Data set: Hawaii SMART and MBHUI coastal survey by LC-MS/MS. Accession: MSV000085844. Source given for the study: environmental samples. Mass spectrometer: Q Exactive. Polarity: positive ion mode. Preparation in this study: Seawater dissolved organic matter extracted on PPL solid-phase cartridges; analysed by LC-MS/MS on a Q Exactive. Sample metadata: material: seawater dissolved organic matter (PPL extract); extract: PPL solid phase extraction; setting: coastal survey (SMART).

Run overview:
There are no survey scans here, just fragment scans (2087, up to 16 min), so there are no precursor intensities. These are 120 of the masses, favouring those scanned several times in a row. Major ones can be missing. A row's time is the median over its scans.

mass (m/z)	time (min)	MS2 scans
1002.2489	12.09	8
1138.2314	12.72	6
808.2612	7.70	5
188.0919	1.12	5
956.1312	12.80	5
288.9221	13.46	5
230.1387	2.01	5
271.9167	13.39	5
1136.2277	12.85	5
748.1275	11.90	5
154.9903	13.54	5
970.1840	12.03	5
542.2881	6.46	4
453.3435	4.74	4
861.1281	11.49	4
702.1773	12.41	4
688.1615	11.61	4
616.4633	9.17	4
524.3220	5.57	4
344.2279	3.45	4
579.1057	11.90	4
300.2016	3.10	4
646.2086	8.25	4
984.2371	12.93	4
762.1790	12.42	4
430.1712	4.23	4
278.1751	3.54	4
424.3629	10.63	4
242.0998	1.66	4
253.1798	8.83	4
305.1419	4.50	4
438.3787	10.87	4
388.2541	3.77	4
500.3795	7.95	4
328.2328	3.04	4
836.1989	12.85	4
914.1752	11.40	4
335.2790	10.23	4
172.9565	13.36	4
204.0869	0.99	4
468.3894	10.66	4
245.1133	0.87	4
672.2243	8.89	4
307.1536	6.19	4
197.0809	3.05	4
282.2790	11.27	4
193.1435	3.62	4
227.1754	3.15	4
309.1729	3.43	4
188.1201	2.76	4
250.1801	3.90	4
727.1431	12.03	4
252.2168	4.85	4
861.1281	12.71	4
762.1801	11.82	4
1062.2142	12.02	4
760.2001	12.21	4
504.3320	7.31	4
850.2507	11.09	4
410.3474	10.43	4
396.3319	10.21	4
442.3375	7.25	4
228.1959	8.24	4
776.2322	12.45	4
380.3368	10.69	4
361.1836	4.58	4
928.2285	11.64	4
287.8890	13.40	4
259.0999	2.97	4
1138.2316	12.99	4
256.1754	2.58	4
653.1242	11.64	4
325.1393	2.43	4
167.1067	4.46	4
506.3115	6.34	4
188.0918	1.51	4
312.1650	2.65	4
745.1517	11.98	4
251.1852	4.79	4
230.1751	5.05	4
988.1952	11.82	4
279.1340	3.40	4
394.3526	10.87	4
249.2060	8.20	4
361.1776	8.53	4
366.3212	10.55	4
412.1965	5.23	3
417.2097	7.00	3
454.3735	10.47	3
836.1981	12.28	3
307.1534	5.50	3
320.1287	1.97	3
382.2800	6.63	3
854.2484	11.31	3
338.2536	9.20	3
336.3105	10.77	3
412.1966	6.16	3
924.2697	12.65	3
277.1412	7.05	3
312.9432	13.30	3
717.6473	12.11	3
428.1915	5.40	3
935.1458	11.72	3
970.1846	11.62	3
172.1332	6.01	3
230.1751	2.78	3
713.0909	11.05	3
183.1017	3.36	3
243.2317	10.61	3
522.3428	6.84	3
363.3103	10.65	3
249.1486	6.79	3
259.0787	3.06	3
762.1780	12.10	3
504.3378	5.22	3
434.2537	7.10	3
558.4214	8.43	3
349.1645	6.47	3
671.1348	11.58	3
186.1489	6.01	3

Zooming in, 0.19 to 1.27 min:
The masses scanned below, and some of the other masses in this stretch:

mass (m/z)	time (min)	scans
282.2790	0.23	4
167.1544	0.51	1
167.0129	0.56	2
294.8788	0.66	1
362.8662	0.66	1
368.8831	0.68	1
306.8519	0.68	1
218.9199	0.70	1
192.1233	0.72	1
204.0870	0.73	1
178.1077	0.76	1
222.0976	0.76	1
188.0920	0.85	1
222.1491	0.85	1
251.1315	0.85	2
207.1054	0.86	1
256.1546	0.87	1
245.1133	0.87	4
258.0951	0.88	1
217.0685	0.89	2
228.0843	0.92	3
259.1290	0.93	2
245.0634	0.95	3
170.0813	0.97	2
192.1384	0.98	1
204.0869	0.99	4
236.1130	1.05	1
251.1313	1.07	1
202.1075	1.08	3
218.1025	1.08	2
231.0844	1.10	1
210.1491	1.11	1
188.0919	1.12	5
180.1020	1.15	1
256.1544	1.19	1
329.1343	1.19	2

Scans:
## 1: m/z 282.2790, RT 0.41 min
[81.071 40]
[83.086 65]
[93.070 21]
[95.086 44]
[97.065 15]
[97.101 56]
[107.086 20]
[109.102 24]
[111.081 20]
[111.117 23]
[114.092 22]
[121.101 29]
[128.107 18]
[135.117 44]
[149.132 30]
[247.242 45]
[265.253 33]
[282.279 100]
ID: Tentatively the lipid FA 18:1 amide (C18H35NO, [M+H]+). Confidence 0.52.
Peaks: m/z 81.071 C6H9+ | m/z 83.086 C6H11+ | m/z 93.070 C7H9+ | m/z 95.086 C7H11+ | m/z 97.065 C6H9O+ | m/z 97.101 C7H13+ | m/z 107.086 C8H11+ | m/z 109.102 C8H13+ | m/z 111.081 C7H11O+ | m/z 111.117 C8H15+ | m/z 114.092 C6H12NO+ | m/z 121.101 C9H13+ | m/z 128.107 C7H14NO+ | m/z 135.117 C10H15+ | m/z 149.132 C11H17+ | m/z 247.242 C18H31+ (H2O + NH3 lost) | m/z 265.253 C18H33O+ (NH3 lost) | m/z 282.279 C18H36NO+ (precursor)

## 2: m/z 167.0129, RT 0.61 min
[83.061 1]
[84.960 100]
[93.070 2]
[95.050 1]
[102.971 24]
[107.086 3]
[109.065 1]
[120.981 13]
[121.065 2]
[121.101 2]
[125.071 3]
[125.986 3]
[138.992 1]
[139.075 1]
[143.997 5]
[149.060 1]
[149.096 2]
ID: Likely inorganic or metal-containing ion. Confidence 0.80.

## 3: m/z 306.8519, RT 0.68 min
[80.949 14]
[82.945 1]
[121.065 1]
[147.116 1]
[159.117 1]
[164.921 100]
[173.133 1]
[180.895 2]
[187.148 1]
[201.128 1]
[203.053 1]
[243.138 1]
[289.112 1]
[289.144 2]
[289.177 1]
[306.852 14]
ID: Likely inorganic or metal-containing ion. Confidence 0.80.

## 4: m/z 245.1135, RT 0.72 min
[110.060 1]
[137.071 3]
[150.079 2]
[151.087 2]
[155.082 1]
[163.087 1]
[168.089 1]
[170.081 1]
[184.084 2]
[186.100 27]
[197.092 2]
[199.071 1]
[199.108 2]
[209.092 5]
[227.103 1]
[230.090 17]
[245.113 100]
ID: Likely Palythine, COC1=C(NCC(=O)O)CC(O)(CO)CC1=N (C10H16N2O5, [M+H]+). Confidence 0.79. Class: Carboxylic acids and derivatives.
Structure candidates for C10H16N2O5 [M+H]+, most likely first: Palythine, COC1=C(NCC(=O)O)CC(O)(CO)CC1=N: 0.79 | something else: 0.21
Peaks: m/z 137.071 C7H9N2O+ | m/z 151.087 C8H11N2O+ (C2H6O4 lost) | m/z 197.092 C9H13N2O3+ (CH4O2 lost) | m/z 199.108 C9H15N2O3+ (CH2O2 lost) | m/z 209.092 C10H13N2O3+ (2 H2O lost) | m/z 227.103 C10H15N2O4+ (H2O lost) | m/z 230.090 C9H14N2O5+• | m/z 245.113 C10H17N2O5+ (precursor)

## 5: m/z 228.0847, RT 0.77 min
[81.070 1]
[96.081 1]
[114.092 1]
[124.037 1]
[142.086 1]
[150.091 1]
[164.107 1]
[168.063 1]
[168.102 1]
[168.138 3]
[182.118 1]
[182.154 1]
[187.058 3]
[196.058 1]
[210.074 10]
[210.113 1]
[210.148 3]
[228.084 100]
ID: Best ion formula, uncertain: C8H15NNaO5+. Confidence 0.51.
Peaks: m/z 81.070 C6H9+ | m/z 96.081 C6H10N+ | m/z 114.092 C6H12NO+ | m/z 124.037 C4H7NNaO2+ | m/z 142.086 C7H12NO2+ (CH3NaO3 lost) | m/z 168.063 C6H11NNaO3+ (C2H4O2 lost) | m/z 187.058 C6H12NaO5+ (C2H3N lost) | m/z 196.058 C7H11NNaO4+ (CH4O lost) | m/z 210.074 C8H13NNaO4+ (H2O lost) | m/z 228.084 C8H15NNaO5+ (precursor)

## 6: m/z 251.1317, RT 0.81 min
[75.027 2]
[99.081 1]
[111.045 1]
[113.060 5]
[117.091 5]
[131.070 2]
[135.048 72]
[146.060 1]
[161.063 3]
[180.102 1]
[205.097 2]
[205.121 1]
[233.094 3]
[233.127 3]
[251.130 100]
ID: Fragments with one fitting formula: 117.091 C6H13O2+. Tentative formulas, best first: C11H23O4S+ 0.41.

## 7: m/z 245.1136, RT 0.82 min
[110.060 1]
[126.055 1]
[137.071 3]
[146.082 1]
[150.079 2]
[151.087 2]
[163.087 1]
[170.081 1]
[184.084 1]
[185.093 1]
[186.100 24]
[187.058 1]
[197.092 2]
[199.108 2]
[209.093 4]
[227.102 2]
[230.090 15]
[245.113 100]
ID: Likely Palythine, COC1=C(NCC(=O)O)CC(O)(CO)CC1=N (C10H16N2O5, [M+H]+). Confidence 0.79. Class: Carboxylic acids and derivatives.
Structure candidates for C10H16N2O5 [M+H]+, most likely first: Palythine, COC1=C(NCC(=O)O)CC(O)(CO)CC1=N: 0.79 | something else: 0.21
Peaks: m/z 137.071 C7H9N2O+ | m/z 151.087 C8H11N2O+ (C2H6O4 lost) | m/z 197.092 C9H13N2O3+ (CH4O2 lost) | m/z 199.108 C9H15N2O3+ (CH2O2 lost) | m/z 209.093 C10H13N2O3+ (2 H2O lost) | m/z 230.090 C9H14N2O5+• | m/z 245.113 C10H17N2O5+ (precursor)

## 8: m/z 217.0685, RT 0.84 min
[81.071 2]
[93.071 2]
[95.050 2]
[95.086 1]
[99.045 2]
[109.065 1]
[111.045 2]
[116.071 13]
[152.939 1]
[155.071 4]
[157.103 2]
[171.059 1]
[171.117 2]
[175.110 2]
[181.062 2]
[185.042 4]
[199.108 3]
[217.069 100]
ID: C7H14NaO6+; most likely C7H14O6 as [M+Na]+. No structure assigned.

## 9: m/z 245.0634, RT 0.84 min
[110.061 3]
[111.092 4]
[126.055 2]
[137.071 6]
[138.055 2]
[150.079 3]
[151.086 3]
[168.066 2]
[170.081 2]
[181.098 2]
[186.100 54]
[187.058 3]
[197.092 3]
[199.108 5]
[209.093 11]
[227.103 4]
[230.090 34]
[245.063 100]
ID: Fragments with one fitting formula: 137.071 C7H9N2O+, 110.061 C6H8NO+.

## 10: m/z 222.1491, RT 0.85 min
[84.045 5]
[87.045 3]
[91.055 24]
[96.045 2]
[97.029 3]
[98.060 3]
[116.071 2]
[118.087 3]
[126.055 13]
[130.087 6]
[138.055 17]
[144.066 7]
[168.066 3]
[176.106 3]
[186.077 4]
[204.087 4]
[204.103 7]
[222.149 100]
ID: Composition C13H20NO2+; not identified further. Confidence 1.00.
Peaks: m/z 84.045 C4H6NO+ | m/z 87.045 C4H7O2+ | m/z 91.055 C7H7+ | m/z 96.045 C5H6NO+ | m/z 97.029 C5H5O2+ | m/z 98.060 C5H8NO+ | m/z 116.071 C5H10NO2+ | m/z 118.087 C5H12NO2+ | m/z 126.055 C6H8NO2+ (C7H12 lost) | m/z 130.087 C6H12NO2+ (C7H8 lost) | m/z 138.055 C7H8NO2+ (C6H12 lost) | m/z 222.149 C13H20NO2+ (precursor)

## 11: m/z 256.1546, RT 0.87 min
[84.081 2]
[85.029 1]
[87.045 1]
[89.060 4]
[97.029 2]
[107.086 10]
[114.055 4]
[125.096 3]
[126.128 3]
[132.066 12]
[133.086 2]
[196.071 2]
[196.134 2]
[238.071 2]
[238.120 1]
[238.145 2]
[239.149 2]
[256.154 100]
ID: Composition C13H22NO4+; not identified further. Confidence 0.98.
Peaks: m/z 84.081 C5H10N+ | m/z 85.029 C4H5O2+ | m/z 87.045 C4H7O2+ | m/z 89.060 C4H9O2+ | m/z 97.029 C5H5O2+ | m/z 107.086 C8H11+ | m/z 114.055 C5H8NO2+ | m/z 125.096 C8H13O+ | m/z 126.128 C8H16N+ | m/z 132.066 C5H10NO3+ | m/z 133.086 C6H13O3+ | m/z 196.134 C11H18NO2+ (C2H4O2 lost) | m/z 238.120 C13H18O4+• | m/z 238.145 C13H20NO3+ (H2O lost) | m/z 256.154 C13H22NO4+ (precursor)

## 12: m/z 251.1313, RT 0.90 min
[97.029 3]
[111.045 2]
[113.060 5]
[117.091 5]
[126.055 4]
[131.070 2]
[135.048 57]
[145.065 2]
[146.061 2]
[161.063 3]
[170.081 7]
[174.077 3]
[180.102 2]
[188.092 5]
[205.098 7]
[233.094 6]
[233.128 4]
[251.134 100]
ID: Fragments with one fitting formula: 117.091 C6H13O2+. Tentative formulas, best first: C11H23O4S+ 0.12.

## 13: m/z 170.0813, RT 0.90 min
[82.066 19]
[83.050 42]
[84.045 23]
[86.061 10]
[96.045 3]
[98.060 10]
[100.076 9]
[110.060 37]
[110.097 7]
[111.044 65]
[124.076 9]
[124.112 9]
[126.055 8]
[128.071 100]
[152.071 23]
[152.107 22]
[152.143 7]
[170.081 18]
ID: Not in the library, but it fragments like 2-Acetamidophenol (CC(=O)Nc1ccccc1O) offset by +18.0106 = +H2O. That gives C8H12NO3+. The formula is firmer than the structure.
Peaks: m/z 82.066 C5H8N+ (C3H4O3 lost) | m/z 83.050 C5H7O+ (C3H5NO2 lost) | m/z 98.060 C5H8NO+ (C3H4O2 lost) | m/z 100.076 C5H10NO+ (C3H2O2 lost) | m/z 110.060 C6H8NO+ (C2H4O2 lost) | m/z 111.044 C6H7O2+ (C2H5NO lost) | m/z 128.071 C6H10NO2+ (C2H2O lost) | m/z 152.071 C8H10NO2+ (H2O lost) | m/z 170.081 C8H12NO3+ (precursor)

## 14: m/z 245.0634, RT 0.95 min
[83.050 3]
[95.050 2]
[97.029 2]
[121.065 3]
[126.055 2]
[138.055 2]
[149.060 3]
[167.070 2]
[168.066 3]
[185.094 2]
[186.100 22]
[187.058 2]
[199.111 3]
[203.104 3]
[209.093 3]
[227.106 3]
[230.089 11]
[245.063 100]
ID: Best ion formula, uncertain: C8H14NaO7+. Another ion of the same compound would help confirm this.

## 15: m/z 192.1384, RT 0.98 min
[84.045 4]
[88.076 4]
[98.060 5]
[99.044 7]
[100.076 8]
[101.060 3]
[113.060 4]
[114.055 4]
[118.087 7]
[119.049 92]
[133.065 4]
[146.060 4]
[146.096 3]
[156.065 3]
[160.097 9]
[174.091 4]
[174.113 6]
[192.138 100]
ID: Composition C12H18NO+; not identified further. Confidence 1.00. Class: Benzene and substituted derivatives.
Peaks: m/z 84.045 C4H6NO+ | m/z 98.060 C5H8NO+ (C7H10 lost) | m/z 100.076 C5H10NO+ (C7H8 lost) | m/z 119.049 C8H7O+ (C4H11N lost) | m/z 192.138 C12H18NO+ (precursor)

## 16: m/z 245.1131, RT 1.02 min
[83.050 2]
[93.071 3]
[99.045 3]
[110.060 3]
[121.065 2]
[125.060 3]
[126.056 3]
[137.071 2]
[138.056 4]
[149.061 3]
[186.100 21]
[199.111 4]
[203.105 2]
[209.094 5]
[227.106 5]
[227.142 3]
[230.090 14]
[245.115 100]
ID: Likely palythine, COC1C(=N)CC(O)(CO)CC1=NCC(=O)O (C10H16N2O5, [M+H]+). Confidence 0.83.
Structure candidates for C10H16N2O5 [M+H]+, most likely first: palythine, COC1C(=N)CC(O)(CO)CC1=NCC(=O)O: 0.83 | 5,6-dihydrothymidine, CC1CN(C2CC(O)C(CO)O2)C(=O)N=C1O: 0.10 | something else: 0.07
Peaks: m/z 83.050 C5H7O+ | m/z 93.071 C7H9+ | m/z 99.045 C5H7O2+ | m/z 110.060 C6H8NO+ | m/z 121.065 C8H9O+ | m/z 125.060 C7H9O2+ | m/z 126.056 C6H8NO2+ | m/z 137.071 C7H9N2O+ | m/z 138.056 C7H8NO2+ | m/z 149.061 C9H9O2+ | m/z 230.090 C9H14N2O5+• | m/z 245.115 C10H17N2O5+ (precursor)

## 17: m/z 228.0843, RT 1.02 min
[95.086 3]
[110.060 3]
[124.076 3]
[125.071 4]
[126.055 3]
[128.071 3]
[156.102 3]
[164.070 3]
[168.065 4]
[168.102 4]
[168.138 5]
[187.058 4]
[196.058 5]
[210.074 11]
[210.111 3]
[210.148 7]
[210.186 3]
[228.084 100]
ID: Best ion formula, uncertain: C8H15NNaO5+. Confidence 0.69.
Structure candidates for C8H15NO5 [M+Na]+, most likely first: 2-(Acetylamino)-2,6-Dideoxy-Alpha-Galactopyranose, CC(=O)NC1C(O)OC(C)C(O)C1O: 0.46 | something else: 0.54
Peaks: m/z 95.086 C7H11+ | m/z 110.060 C6H8NO+ | m/z 124.076 C7H10NO+ | m/z 126.055 C6H8NO2+ | m/z 128.071 C6H10NO2+ | m/z 187.058 C6H12NaO5+ (C2H3N lost) | m/z 196.058 C7H11NNaO4+ (CH4O lost) | m/z 210.074 C8H13NNaO4+ (H2O lost) | m/z 228.084 C8H15NNaO5+ (precursor)

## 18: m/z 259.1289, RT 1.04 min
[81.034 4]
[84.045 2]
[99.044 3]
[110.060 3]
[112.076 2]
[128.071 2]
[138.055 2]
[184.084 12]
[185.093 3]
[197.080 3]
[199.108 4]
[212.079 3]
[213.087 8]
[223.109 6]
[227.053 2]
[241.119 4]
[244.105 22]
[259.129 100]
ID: C11H19N2O5+; most likely C11H18N2O5 as [M+H]+. No structure assigned. Confidence 0.93.
Peaks: m/z 81.034 C5H5O+ | m/z 84.045 C4H6NO+ | m/z 99.044 C5H7O2+ | m/z 110.060 C6H8NO+ | m/z 112.076 C6H10NO+ | m/z 128.071 C6H10NO2+ | m/z 138.055 C7H8NO2+ | m/z 184.084 C8H12N2O3+• | m/z 185.093 C8H13N2O3+ (C3H6O2 lost) | m/z 199.108 C9H15N2O3+ (C2H4O2 lost) | m/z 212.079 C9H12N2O4+• | m/z 213.087 C9H13N2O4+ (C2H6O lost) | m/z 223.109 C11H15N2O3+ (2 H2O lost) | m/z 241.119 C11H17N2O4+ (H2O lost) | m/z 244.105 C10H16N2O5+• | m/z 259.129 C11H19N2O5+ (precursor)

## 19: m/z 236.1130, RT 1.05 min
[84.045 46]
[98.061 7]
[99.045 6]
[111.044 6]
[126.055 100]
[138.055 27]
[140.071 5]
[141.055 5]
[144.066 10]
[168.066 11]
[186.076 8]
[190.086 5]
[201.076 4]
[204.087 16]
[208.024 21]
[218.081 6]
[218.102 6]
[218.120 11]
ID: Likely Methyl 2-acetamido-2-deoxy-glucopyranoside, COC1OC(CO)C(O)C(O)C1NC(C)=O or a close isomer (C9H17NO6, [M+H]+). Confidence 0.74. Class: Organooxygen compounds.
Peaks: m/z 84.045 C4H6NO+ | m/z 98.061 C5H8NO+ | m/z 99.045 C5H7O2+ | m/z 111.044 C6H7O2+ | m/z 126.055 C6H8NO2+ | m/z 138.055 C7H8NO2+ | m/z 140.071 C7H10NO2+ | m/z 141.055 C7H9O3+ | m/z 144.066 C6H10NO3+ (C3H8O3 lost) | m/z 168.066 C8H10NO3+ | m/z 186.076 C8H12NO4+ | m/z 201.076 C9H13O5+ (H2O + NH3 lost) | m/z 204.087 C8H14NO5+ (CH4O lost)

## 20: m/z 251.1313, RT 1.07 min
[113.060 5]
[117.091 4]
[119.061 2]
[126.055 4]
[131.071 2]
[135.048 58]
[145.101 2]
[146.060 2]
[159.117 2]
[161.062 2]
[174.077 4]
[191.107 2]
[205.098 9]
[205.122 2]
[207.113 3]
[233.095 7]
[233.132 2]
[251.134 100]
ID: Fragments with one fitting formula: 117.091 C6H13O2+. Tentative formulas, best first: C11H23O4S+ 0.28.

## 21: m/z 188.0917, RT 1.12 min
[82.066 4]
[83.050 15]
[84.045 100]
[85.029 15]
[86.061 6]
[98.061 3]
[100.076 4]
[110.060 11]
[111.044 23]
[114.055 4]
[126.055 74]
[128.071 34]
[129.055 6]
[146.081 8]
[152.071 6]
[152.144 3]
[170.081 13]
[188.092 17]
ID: Composition C8H14NO4+; not identified further. Confidence 1.00.
Structure candidates for C8H15NO5 [M+H-H2O]+, most likely first: 2-(Acetylamino)-2,6-Dideoxy-Alpha-Galactopyranose, CC(=O)NC1C(O)OC(C)C(O)C1O: 0.34 | 3-acetamido-3,6-dideoxy-glucose, CC(=O)NC1C(O)C(C)OC(O)C1O: 0.04 | something else: 0.62
Peaks: m/z 83.050 C5H7O+ | m/z 84.045 C4H6NO+ | m/z 85.029 C4H5O2+ | m/z 86.061 C4H8NO+ | m/z 110.060 C6H8NO+ (C2H6O3 lost) | m/z 111.044 C6H7O2+ (C2H7NO2 lost) | m/z 126.055 C6H8NO2+ (C2H6O2 lost) | m/z 128.071 C6H10NO2+ (C2H4O2 lost) | m/z 129.055 C6H9O3+ (C2H5NO lost) | m/z 146.081 C6H12NO3+ (C2H2O lost) | m/z 152.071 C8H10NO2+ (2 H2O lost) | m/z 170.081 C8H12NO3+ (H2O lost) | m/z 188.092 C8H14NO4+ (precursor)

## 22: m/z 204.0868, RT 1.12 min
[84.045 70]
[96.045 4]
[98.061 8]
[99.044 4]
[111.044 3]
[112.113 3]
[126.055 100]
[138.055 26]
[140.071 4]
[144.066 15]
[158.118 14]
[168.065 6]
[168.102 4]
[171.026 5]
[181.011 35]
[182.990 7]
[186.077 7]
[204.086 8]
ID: Composition C8H14NO5+; not identified further. Confidence 1.00.
Peaks: m/z 84.045 C4H6NO+ | m/z 96.045 C5H6NO+ | m/z 98.061 C5H8NO+ | m/z 99.044 C5H7O2+ | m/z 126.055 C6H8NO2+ (C2H6O3 lost) | m/z 138.055 C7H8NO2+ | m/z 140.071 C7H10NO2+ (CH2O2 + H2O lost) | m/z 144.066 C6H10NO3+ (C2H4O2 lost) | m/z 168.065 C8H10NO3+ (2 H2O lost) | m/z 186.077 C8H12NO4+ (H2O lost) | m/z 204.086 C8H14NO5+ (precursor)

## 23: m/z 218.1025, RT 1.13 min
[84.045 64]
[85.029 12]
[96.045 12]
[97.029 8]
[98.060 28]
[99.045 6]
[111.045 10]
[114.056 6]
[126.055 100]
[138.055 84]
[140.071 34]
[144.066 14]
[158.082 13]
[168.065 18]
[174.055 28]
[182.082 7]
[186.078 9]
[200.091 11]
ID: Appears at about the same time as scan 19, and together they fit one molecule, C9H17NO6, as [M+H]+ there and [M+H-H2O]+ here. That would make the ion C9H16NO5+.
Peaks: m/z 84.045 C4H6NO+ | m/z 85.029 C4H5O2+ | m/z 96.045 C5H6NO+ | m/z 97.029 C5H5O2+ | m/z 98.060 C5H8NO+ | m/z 99.045 C5H7O2+ | m/z 111.045 C6H7O2+ | m/z 114.056 C5H8NO2+ | m/z 126.055 C6H8NO2+ (C3H8O3 lost) | m/z 138.055 C7H8NO2+ | m/z 140.071 C7H10NO2+ (C2H6O3 lost) | m/z 144.066 C6H10NO3+ (C3H6O2 lost) | m/z 158.082 C7H12NO3+ (C2H4O2 lost) | m/z 168.065 C8H10NO3+ | m/z 182.082 C9H12NO3+ (2 H2O lost) | m/z 200.091 C9H14NO4+ (H2O lost)

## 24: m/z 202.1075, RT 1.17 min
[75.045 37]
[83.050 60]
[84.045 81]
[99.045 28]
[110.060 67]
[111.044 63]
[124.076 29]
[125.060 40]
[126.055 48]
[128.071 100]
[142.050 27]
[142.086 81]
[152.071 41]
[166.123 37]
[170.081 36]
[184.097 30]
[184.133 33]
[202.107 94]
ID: Composition C9H16NO4+; not identified further. Confidence 1.00.
Peaks: m/z 75.045 C3H7O2+ | m/z 83.050 C5H7O+ | m/z 84.045 C4H6NO+ | m/z 99.045 C5H7O2+ | m/z 110.060 C6H8NO+ (C3H8O3 lost) | m/z 111.044 C6H7O2+ (C3H9NO2 lost) | m/z 124.076 C7H10NO+ (C2H6O3 lost) | m/z 125.060 C7H9O2+ (C2H7NO2 lost) | m/z 126.055 C6H8NO2+ (C3H8O2 lost) | m/z 128.071 C6H10NO2+ (C3H6O2 lost) | m/z 142.050 C6H8NO3+ (C3H8O lost) | m/z 142.086 C7H12NO2+ (C2H4O2 lost) | m/z 152.071 C8H10NO2+ | m/z 170.081 C8H12NO3+ (CH4O lost) | m/z 184.097 C9H14NO3+ (H2O lost) | m/z 202.107 C9H16NO4+ (precursor)

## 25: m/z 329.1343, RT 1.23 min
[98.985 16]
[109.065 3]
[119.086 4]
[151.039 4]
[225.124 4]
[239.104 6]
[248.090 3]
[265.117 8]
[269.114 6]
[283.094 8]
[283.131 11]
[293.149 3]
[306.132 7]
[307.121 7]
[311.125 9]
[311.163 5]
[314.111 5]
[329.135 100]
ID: Best ion formula, uncertain: C14H21N2O7+. Confidence 0.83.
Structure candidates, most likely first: CC=C(N=C1CC(O)(CO)CC(NCC(=O)O)=C1OC)C(=O)O as [M+H]+: 0.19 | CC=C(NC1=C(OC)C(=NCC(=O)O)CC(O)(CO)C1)C(=O)O as [M+H]+: 0.16 | COC1=C(NC(C(=O)O)C(C)O)CC(CO)=CC1=NCC(=O)O as [M+H]+: 0.06 | Porphyra-334, COC1=C(NC(C(=O)O)C(C)O)CC(O)(CO)CC1=NCC(=O)O as [M+H-H2O]+: 0.05 | something else: 0.54
Peaks: m/z 109.065 C7H9O+ | m/z 119.086 C9H11+ | m/z 151.039 C8H7O3+ | m/z 225.124 C11H17N2O3+ | m/z 239.104 C11H15N2O4+ (C3H6O3 lost) | m/z 269.114 C12H17N2O5+ (C2H4O2 lost) | m/z 283.094 C12H15N2O6+ (C2H6O lost) | m/z 283.131 C13H19N2O5+ (CH2O2 lost) | m/z 311.125 C14H19N2O6+ (H2O lost) | m/z 314.111 C13H18N2O7+• | m/z 329.135 C14H21N2O7+ (precursor)

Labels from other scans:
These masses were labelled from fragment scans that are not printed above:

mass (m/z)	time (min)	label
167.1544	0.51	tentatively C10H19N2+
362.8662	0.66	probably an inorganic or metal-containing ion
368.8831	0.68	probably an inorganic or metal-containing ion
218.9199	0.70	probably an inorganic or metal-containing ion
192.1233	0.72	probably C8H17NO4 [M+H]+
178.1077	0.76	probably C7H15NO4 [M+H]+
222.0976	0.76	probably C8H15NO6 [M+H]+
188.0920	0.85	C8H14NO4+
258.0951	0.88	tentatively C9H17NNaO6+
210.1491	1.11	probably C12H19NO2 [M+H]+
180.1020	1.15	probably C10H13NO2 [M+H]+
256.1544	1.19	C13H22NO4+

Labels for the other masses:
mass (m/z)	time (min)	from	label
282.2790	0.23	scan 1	tentatively FA 18:1 amide, C18H35NO [M+H]+, usually a lab contaminant
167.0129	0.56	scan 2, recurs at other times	probably an inorganic or metal-containing ion (perhaps background, or a peak's tail)
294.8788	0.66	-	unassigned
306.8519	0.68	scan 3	probably an inorganic or metal-containing ion
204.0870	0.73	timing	probably [M+H-H2O]+ of the molecule that gives 222.0976 (C8H15NO6)
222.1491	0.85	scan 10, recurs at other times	C13H20NO2+ (perhaps background, or a peak's tail)
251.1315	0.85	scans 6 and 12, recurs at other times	unassigned (perhaps background, or a peak's tail)
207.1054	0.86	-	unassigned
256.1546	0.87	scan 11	C13H22NO4+
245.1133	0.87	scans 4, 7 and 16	likely Palythine, C10H16N2O5 [M+H]+
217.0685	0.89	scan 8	probably C7H14O6 [M+Na]+
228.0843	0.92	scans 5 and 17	tentatively C8H15NNaO5+
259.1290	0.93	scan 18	probably C11H18N2O5 [M+H]+
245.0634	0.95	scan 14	tentatively C8H14NaO7+
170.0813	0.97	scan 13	C8H12NO3+
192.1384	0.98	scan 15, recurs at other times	C12H18NO+ (perhaps background, or a peak's tail)
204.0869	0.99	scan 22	C8H14NO5+
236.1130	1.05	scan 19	likely Methyl 2-acetamido-2-deoxy-glucopyranoside or an isomer, C9H17NO6 [M+H]+
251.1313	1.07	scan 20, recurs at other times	unassigned (perhaps background, or a peak's tail)
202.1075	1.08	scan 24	C9H16NO4+
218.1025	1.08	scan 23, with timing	probably [M+H-H2O]+ of the molecule that gives 236.1130 (likely Methyl 2-acetamido-2-deoxy-glucopyranoside or an isomer)
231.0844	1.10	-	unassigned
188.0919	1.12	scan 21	C8H14NO4+
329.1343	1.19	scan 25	tentatively C14H21N2O7+

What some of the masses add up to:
- At 0.76 min, 2 masses probably come from one molecule, C8H15NO6: 222.0976 [M+H]+ and 204.0870 [M+H-H2O]+.
- At 1.05 min, 2 masses probably come from one molecule, likely Methyl 2-acetamido-2-deoxy-glucopyranoside or an isomer (C9H17NO6): 236.1130 [M+H]+ and 218.1025 [M+H-H2O]+.